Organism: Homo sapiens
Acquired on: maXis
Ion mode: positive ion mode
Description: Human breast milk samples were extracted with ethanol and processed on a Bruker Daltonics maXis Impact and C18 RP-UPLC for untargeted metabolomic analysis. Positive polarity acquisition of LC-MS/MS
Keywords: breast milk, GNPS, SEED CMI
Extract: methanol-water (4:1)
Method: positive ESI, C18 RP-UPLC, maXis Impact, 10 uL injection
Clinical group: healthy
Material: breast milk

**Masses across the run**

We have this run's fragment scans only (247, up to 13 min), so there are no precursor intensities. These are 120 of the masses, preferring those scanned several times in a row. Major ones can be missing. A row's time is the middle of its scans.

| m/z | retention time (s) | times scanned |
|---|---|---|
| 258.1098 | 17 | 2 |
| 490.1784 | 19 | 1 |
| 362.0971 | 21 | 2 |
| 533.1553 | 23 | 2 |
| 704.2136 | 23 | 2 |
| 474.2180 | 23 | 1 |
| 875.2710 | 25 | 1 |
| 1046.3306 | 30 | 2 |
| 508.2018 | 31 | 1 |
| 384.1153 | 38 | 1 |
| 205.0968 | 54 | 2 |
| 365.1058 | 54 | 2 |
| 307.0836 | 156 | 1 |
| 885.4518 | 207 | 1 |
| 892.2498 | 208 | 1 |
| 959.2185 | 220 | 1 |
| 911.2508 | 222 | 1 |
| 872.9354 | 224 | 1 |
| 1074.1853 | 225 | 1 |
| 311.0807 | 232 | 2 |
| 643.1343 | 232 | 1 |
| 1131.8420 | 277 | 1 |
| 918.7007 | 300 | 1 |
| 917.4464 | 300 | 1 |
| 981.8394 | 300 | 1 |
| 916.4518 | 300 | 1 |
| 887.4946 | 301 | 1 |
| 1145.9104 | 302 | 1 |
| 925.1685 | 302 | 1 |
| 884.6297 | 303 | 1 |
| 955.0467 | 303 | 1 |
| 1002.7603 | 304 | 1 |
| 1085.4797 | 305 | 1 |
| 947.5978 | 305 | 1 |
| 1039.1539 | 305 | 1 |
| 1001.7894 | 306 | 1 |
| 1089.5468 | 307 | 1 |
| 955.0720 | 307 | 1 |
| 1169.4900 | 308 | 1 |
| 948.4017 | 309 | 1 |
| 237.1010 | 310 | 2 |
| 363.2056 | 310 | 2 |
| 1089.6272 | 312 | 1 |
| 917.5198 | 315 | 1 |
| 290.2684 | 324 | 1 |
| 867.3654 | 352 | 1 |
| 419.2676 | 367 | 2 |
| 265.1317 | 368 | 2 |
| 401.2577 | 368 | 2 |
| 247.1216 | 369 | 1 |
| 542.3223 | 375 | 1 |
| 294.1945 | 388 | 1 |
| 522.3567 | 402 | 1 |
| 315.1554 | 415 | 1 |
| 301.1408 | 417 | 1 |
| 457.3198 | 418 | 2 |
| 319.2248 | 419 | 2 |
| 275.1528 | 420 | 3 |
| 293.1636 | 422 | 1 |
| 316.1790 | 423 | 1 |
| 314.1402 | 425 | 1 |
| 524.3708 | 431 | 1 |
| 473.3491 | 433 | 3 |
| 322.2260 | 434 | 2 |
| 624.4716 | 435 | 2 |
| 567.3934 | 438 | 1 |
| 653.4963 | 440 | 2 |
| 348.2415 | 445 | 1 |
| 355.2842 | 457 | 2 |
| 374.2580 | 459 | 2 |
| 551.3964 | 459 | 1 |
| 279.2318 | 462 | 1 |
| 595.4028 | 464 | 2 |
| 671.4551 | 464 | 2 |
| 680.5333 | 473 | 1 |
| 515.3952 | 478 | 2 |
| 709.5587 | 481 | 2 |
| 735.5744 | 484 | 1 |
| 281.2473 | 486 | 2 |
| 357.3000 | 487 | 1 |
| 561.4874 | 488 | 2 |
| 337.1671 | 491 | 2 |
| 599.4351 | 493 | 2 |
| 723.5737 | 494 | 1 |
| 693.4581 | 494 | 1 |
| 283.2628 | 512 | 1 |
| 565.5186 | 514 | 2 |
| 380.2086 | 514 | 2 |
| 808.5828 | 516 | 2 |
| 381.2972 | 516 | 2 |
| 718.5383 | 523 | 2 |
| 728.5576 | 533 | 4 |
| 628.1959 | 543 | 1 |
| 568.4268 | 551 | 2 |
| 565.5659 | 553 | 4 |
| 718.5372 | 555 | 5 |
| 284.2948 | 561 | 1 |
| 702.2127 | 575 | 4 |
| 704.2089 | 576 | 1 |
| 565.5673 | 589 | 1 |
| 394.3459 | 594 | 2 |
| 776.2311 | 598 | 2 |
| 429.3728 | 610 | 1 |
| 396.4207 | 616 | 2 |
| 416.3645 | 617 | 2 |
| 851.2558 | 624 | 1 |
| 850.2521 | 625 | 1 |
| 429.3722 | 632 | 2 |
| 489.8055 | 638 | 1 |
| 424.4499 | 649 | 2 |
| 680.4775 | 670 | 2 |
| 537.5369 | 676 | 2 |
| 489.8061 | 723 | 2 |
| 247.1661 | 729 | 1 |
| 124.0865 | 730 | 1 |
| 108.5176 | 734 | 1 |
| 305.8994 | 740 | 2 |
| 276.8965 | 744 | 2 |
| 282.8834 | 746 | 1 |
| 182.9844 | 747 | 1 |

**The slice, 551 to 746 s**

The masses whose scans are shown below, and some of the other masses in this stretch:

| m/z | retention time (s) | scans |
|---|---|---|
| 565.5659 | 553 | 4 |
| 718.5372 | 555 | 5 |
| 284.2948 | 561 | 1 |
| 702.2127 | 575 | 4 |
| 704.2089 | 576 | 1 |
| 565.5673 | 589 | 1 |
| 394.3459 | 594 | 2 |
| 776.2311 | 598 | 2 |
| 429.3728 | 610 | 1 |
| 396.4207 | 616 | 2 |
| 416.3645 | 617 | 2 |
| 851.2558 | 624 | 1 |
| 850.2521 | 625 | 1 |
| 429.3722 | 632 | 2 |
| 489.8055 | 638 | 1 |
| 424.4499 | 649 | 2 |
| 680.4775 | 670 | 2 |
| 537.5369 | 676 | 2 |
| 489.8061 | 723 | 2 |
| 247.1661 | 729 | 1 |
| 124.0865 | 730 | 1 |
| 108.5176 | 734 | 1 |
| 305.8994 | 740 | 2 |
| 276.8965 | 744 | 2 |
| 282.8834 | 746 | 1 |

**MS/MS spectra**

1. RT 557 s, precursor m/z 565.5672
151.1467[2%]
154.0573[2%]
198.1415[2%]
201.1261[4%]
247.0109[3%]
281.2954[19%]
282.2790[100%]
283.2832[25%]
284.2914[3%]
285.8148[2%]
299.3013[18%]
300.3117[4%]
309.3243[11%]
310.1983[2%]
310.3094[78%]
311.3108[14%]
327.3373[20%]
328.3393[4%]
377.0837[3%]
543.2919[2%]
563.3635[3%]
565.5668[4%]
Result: [M+H]+ of C36H72N2O2; probably N-[2-(hexadecanoylamino)ethyl]octadecanamide, CCCCCCCCCCCCCCCCCC(=O)NCCNC(=O)CCCCCCCCCCCCCCC or a near isomer. Confidence 0.74. Likely class: Fatty Acyls. This scan alone may not settle the call.
Peak formulas, by exact mass: m/z 565.5668 C36H73N2O2+ precursor; m/z 327.3373 C20H43N2O+; m/z 310.3094 C20H40NO+; m/z 282.2790 C18H36NO+; m/z 281.2954 C18H37N2+

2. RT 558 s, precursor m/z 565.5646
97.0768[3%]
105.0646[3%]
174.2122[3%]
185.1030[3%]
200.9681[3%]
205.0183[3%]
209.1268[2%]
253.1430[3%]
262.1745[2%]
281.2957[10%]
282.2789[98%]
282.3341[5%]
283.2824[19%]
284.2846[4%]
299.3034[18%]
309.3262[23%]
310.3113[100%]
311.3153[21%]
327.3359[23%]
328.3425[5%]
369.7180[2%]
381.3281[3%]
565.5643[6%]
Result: Tentatively N-[2-(hexadecanoylamino)ethyl]octadecanamide, CCCCCCCCCCCCCCCCCC(=O)NCCNC(=O)CCCCCCCCCCCCCCC or a related isomer (C36H72N2O2, [M+H]+). This scan alone may not settle the call. Confidence 0.68.
Peak formulas, by exact mass: m/z 565.5643 C36H73N2O2+ precursor; m/z 327.3359 C20H43N2O+; m/z 310.3113 C20H40NO+; m/z 309.3262 C20H41N2+; m/z 282.2789 C18H36NO+; m/z 281.2957 C18H37N2+

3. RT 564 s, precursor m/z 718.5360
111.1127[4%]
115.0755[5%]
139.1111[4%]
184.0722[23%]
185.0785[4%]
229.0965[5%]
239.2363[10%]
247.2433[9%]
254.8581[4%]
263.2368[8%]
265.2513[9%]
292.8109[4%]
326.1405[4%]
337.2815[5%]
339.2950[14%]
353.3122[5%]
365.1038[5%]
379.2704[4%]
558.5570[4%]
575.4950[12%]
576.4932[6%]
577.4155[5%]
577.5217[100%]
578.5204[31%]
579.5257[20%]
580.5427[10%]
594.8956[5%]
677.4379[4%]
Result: Ion formula C39H77NO8P+; adduct and structure open.

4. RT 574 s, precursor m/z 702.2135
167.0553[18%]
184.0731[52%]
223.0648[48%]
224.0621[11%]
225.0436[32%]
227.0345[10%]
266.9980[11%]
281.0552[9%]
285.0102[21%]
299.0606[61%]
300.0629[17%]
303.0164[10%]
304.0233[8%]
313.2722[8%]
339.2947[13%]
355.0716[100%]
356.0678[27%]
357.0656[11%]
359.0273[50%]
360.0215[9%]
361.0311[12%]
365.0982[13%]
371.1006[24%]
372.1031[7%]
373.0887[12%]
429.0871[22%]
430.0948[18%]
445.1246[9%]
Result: Likely siloxane background ion. Confidence 0.95.

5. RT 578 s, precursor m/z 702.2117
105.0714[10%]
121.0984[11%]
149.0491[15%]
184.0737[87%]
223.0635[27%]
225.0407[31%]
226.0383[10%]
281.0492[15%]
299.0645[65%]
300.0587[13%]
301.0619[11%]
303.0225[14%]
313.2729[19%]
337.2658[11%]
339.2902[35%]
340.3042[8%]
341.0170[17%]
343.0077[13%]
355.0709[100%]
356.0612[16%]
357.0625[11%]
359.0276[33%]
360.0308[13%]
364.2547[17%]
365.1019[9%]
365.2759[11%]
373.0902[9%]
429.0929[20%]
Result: Unknown.

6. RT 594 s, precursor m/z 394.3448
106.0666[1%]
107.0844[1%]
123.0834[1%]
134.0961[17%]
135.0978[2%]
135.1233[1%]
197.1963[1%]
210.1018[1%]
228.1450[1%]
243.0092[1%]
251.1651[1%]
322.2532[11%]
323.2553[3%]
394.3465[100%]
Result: Tentatively DODPA, CC(C)(C)CC(C)(C)c1ccc(Nc2ccc(C(C)(C)CC(C)(C)C)cc2)cc1 or a related isomer (C28H43N, [M+H]+). This scan alone may not settle the call. Confidence 0.63.
Chance of each structure for C28H43N [M+H]+: DODPA, CC(C)(C)CC(C)(C)c1ccc(Nc2ccc(C(C)(C)CC(C)(C)C)cc2)cc1 (43%); CCC(C)CC(C)(C)c1ccc(Nc2ccc(C(C)(C)CC(C)(C)C)cc2)cc1 (6%); not listed (51%)
Peak formulas, by exact mass: m/z 394.3465 C28H44N+ precursor; m/z 322.2532 C23H32N+ (loss of C5H12); m/z 134.0961 C9H12N+

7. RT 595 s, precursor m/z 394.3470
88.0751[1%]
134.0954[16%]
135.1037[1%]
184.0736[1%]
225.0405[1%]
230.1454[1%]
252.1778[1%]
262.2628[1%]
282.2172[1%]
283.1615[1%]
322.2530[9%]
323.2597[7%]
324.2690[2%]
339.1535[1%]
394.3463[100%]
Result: [M+H]+ of C28H43N; probably DODPA, CC(C)(C)CC(C)(C)c1ccc(Nc2ccc(C(C)(C)CC(C)(C)C)cc2)cc1 or a near isomer. Confidence 0.76. Likely class: Benzene and substituted derivatives. This scan alone may not settle the call.
Chance of each structure for C28H43N [M+H]+: DODPA, CC(C)(C)CC(C)(C)c1ccc(Nc2ccc(C(C)(C)CC(C)(C)C)cc2)cc1 (43%); CCCCCC(C)(C)c1ccc(Nc2ccc(C(C)(C)CCCCC)cc2)cc1 (12%); CCC(C)(C)C(C)(C)c1ccc(Nc2ccc(C(C)(C)C(C)(C)CC)cc2)cc1 (4%); CCCC(C)C(C)(C)c1ccc(Nc2ccc(C(C)(C)C(C)CCC)cc2)cc1 (3%); not listed (38%)
Peak formulas, by exact mass: m/z 394.3463 C28H44N+ precursor; m/z 324.2690 C23H34N+ (loss of C5H10); m/z 323.2597 C23H33N+•; m/z 322.2530 C23H32N+ (loss of C5H12); m/z 134.0954 C9H12N+

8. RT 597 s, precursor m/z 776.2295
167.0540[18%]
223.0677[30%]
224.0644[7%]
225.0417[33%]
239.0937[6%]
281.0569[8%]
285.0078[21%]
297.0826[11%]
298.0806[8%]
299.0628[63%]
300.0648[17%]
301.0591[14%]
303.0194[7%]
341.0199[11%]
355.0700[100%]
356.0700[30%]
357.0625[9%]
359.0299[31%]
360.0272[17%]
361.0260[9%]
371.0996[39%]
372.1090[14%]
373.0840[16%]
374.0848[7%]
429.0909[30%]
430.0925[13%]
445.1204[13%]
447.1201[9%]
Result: Likely siloxane background ion. Confidence 0.95.

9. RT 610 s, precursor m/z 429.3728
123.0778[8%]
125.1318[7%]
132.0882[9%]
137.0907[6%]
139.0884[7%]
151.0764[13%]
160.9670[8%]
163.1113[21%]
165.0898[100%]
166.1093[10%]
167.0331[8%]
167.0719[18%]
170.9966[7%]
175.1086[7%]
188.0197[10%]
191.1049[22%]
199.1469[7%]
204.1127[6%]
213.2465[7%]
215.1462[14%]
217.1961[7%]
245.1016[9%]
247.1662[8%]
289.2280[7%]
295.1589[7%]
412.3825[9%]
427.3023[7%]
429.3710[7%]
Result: Best ion formula, uncertain: C29H49O2+.

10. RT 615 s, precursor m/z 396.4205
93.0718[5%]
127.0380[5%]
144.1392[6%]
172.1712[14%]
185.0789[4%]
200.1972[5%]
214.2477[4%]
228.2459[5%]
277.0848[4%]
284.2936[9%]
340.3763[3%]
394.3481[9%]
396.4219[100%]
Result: Ion formula C26H54NO+; adduct and structure open. This scan alone may not settle the call.

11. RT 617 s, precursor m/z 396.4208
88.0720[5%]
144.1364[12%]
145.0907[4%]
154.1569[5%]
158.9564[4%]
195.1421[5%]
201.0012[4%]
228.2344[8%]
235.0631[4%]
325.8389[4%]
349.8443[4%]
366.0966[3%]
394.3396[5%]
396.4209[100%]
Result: Best ion formula, uncertain: C26H54NO+. This scan alone may not settle the call.

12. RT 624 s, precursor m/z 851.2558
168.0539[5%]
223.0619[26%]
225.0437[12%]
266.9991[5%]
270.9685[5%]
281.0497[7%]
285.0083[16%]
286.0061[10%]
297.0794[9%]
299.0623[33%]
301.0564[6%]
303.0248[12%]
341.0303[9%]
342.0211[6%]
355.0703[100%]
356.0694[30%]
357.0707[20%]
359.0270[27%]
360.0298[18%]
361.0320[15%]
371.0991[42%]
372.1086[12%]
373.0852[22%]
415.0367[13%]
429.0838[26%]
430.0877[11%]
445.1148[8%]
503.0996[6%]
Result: Likely siloxane background ion. Confidence 0.95.

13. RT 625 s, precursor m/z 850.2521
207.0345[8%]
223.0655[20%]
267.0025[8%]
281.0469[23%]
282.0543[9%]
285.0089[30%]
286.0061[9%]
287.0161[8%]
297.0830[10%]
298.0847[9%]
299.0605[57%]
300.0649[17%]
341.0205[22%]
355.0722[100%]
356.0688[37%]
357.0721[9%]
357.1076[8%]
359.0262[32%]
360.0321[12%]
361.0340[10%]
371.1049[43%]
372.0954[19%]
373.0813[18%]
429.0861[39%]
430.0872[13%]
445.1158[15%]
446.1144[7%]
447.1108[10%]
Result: Likely siloxane background ion. Confidence 0.95.

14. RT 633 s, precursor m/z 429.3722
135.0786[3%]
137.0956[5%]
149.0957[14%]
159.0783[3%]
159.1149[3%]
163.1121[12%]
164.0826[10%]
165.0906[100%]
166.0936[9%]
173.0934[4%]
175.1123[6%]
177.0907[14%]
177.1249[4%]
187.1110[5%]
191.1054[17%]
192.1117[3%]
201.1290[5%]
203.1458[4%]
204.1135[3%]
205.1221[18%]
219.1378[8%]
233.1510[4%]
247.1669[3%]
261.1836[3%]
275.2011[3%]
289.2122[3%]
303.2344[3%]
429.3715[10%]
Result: Likely formula C29H48O2 ([M+H]+, ion C29H49O2+). Confidence 0.73.
Peak formulas, by exact mass: m/z 429.3715 C29H49O2+ precursor; m/z 219.1378 C14H19O2+; m/z 205.1221 C13H17O2+; m/z 187.1110 C13H15O+; m/z 177.0907 C11H13O2+; m/z 175.1123 C12H15O+; m/z 165.0906 C10H13O2+; m/z 164.0826 C10H12O2+•; m/z 163.1121 C11H15O+; m/z 149.0957 C10H13O+; m/z 137.0956 C9H13O+

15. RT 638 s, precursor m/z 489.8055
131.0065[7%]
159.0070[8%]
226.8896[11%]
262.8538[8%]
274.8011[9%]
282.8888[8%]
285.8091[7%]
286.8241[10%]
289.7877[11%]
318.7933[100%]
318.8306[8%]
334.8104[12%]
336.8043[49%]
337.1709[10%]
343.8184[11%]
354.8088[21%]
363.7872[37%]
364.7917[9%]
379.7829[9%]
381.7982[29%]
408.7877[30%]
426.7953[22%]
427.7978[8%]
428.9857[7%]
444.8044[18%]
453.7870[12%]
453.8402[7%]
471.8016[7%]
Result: Likely inorganic or metal-containing ion. Confidence 0.80.

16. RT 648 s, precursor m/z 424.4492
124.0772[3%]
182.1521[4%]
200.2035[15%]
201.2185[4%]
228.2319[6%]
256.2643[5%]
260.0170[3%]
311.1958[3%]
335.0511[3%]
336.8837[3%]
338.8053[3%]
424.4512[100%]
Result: Ion formula C28H58NO+; adduct and structure open. This scan alone may not settle the call.

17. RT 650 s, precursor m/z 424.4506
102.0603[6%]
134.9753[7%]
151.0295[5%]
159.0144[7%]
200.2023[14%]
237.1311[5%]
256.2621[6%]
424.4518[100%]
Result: Ion formula C28H58NO+; adduct and structure open. This scan alone may not settle the call.

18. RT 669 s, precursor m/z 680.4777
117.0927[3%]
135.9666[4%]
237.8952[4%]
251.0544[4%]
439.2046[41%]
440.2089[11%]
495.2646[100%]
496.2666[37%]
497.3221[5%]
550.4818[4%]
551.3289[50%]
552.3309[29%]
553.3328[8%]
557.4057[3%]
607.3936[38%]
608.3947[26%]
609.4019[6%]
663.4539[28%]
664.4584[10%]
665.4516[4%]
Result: Likely Tris(2,4-di-tert-butylphenyl)phosphate, CC(C)(C)c1ccc(OP(=O)(Oc2ccc(C(C)(C)C)cc2C(C)(C)C)Oc2ccc(C(C)(C)C)cc2C(C)(C)C)c(C(C)(C)C)c1 (C42H63O4P, [M+NH4]+). Confidence 0.80. Likely class: Organic phosphoric acids and derivatives.
Chance of each structure for C42H63O4P [M+NH4]+: Tris(2,4-di-tert-butylphenyl)phosphate, CC(C)(C)c1ccc(OP(=O)(Oc2ccc(C(C)(C)C)cc2C(C)(C)C)Oc2ccc(C(C)(C)C)cc2C(C)(C)C)c(C(C)(C)C)c1 (80%); not listed (20%)
Peak formulas, by exact mass: m/z 663.4539 C42H64O4P+ (loss of NH3); m/z 551.3289 C34H48O4P+ (loss of C8H19N); m/z 495.2646 C30H40O4P+ (loss of C12H27N); m/z 439.2046 C26H32O4P+

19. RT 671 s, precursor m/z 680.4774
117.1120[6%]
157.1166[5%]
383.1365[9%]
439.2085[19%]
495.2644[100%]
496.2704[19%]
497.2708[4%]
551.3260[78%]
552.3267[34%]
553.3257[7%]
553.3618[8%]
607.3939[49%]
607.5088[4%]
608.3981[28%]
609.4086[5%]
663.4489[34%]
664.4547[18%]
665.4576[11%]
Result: Likely Tris(2,4-di-tert-butylphenyl)phosphate, CC(C)(C)c1ccc(OP(=O)(Oc2ccc(C(C)(C)C)cc2C(C)(C)C)Oc2ccc(C(C)(C)C)cc2C(C)(C)C)c(C(C)(C)C)c1 (C42H63O4P, [M+NH4]+).

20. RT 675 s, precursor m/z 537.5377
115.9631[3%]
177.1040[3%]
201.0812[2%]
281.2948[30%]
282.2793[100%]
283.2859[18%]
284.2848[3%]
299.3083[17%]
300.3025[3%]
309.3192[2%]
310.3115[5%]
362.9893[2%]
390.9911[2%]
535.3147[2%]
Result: Tentatively N-[2-(hexadecanoylamino)ethyl]hexadecanamide, CCCCCCCCCCCCCCCC(=O)NCCNC(=O)CCCCCCCCCCCCCCC or a related isomer (C34H68N2O2, [M+H]+). Confidence 0.68.
Peak formulas, by exact mass: m/z 282.2793 C18H36NO+; m/z 281.2948 C18H37N2+

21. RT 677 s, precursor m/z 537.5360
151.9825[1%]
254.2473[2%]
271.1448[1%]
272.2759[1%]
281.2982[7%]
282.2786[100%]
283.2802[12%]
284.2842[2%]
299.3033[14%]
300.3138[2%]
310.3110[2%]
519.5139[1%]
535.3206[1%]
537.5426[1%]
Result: Tentatively N-[2-(hexadecanoylamino)ethyl]hexadecanamide, CCCCCCCCCCCCCCCC(=O)NCCNC(=O)CCCCCCCCCCCCCCC or a related isomer (C34H68N2O2, [M+H]+). This scan alone may not settle the call. Confidence 0.70.
Peak formulas, by exact mass: m/z 282.2786 C18H36NO+

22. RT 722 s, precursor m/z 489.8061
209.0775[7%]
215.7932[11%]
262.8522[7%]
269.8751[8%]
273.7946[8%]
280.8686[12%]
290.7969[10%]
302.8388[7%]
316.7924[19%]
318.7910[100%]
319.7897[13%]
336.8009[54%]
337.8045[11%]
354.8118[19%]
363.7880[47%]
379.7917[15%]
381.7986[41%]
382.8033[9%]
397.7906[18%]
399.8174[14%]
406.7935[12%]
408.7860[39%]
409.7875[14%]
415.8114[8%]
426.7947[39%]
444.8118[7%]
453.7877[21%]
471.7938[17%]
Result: Likely inorganic or metal-containing ion. Confidence 0.80.

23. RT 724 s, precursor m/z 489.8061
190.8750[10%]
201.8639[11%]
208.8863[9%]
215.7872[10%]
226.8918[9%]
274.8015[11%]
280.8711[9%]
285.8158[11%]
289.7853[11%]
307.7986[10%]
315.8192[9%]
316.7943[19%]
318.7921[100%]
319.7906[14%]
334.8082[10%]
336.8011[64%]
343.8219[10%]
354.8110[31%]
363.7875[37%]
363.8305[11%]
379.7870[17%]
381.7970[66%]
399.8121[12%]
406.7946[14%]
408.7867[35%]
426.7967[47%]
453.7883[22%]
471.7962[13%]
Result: Likely inorganic or metal-containing ion. Confidence 0.80.

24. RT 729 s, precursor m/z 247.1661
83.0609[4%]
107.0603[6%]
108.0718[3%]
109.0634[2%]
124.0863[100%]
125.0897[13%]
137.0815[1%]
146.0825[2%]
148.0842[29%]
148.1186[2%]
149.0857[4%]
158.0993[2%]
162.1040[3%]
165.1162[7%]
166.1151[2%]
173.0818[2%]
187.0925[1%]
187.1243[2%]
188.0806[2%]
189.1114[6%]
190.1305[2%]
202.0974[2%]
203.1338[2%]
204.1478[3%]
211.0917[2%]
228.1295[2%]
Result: Ion formula C12H19N6+; adduct and structure open. This scan alone may not settle the call. Confidence 0.93.
Peak formulas, by exact mass: m/z 124.0863 C6H10N3+ (loss of C6H9N3); m/z 107.0603 C6H7N2+ (loss of C6H12N4); m/z 83.0609 C4H7N2+ (loss of C8H12N4)

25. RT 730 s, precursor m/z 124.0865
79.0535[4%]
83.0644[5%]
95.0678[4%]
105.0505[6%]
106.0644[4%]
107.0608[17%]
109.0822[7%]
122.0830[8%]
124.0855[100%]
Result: Ion formula C6H10N3+; adduct and structure open. This scan alone may not settle the call.

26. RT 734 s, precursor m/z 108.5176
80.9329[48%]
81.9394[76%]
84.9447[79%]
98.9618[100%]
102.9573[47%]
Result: Likely inorganic or metal-containing ion. Confidence 0.80.

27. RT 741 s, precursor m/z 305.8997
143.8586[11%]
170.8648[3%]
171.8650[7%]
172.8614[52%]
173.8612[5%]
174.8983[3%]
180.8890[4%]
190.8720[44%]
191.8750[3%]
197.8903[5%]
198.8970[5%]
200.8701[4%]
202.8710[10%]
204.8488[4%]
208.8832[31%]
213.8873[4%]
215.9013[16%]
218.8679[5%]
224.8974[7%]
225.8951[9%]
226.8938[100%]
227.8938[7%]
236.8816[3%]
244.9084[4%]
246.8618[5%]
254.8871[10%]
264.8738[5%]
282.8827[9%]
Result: Likely inorganic or metal-containing ion. Confidence 0.80.

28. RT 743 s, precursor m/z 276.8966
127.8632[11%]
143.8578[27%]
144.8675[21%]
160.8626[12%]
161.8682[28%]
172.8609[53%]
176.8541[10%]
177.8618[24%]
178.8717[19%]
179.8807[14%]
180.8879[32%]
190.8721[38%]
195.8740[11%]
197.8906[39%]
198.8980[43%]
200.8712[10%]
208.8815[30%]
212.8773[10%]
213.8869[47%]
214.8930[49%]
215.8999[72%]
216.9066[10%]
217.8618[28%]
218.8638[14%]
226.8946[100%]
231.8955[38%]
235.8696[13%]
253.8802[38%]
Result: Likely inorganic or metal-containing ion. Confidence 0.80.

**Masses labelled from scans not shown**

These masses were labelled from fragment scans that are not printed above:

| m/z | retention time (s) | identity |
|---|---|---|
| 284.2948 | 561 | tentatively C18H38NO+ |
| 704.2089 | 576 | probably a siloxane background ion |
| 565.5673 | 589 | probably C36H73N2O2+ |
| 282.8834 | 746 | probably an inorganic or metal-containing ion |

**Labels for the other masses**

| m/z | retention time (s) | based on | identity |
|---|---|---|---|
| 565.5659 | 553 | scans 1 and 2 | likely N-[2-(hexadecanoylamino)ethyl]octadecanamide or an isomer, C36H72N2O2 [M+H]+, usually a lab contaminant |
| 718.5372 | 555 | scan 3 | probably C39H77NO8P+ |
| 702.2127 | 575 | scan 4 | probably a siloxane background ion |
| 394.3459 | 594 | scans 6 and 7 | likely DODPA or an isomer, C28H43N [M+H]+, usually a lab contaminant |
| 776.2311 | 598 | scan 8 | probably a siloxane background ion |
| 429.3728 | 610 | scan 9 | tentatively C29H49O2+ |
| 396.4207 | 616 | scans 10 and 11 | probably C26H54NO+ |
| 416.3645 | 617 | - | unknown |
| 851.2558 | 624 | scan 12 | probably a siloxane background ion |
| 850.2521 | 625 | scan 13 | probably a siloxane background ion |
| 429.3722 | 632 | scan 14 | probably C29H48O2 [M+H]+ |
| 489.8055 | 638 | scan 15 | probably an inorganic or metal-containing ion |
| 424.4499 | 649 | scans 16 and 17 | probably C28H58NO+ |
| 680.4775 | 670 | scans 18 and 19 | likely Tris(2,4-di-tert-butylphenyl)phosphate, C42H63O4P [M+NH4]+, usually a lab contaminant |
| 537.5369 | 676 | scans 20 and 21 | tentatively N-[2-(hexadecanoylamino)ethyl]hexadecanamide or an isomer, C34H68N2O2 [M+H]+, usually a lab contaminant |
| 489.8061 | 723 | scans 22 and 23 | probably an inorganic or metal-containing ion |
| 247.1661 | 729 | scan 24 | probably C12H19N6+ |
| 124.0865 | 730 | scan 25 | probably C6H10N3+ |
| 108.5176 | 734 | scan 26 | probably an inorganic or metal-containing ion |
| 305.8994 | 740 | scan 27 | probably an inorganic or metal-containing ion |
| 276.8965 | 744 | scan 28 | probably an inorganic or metal-containing ion |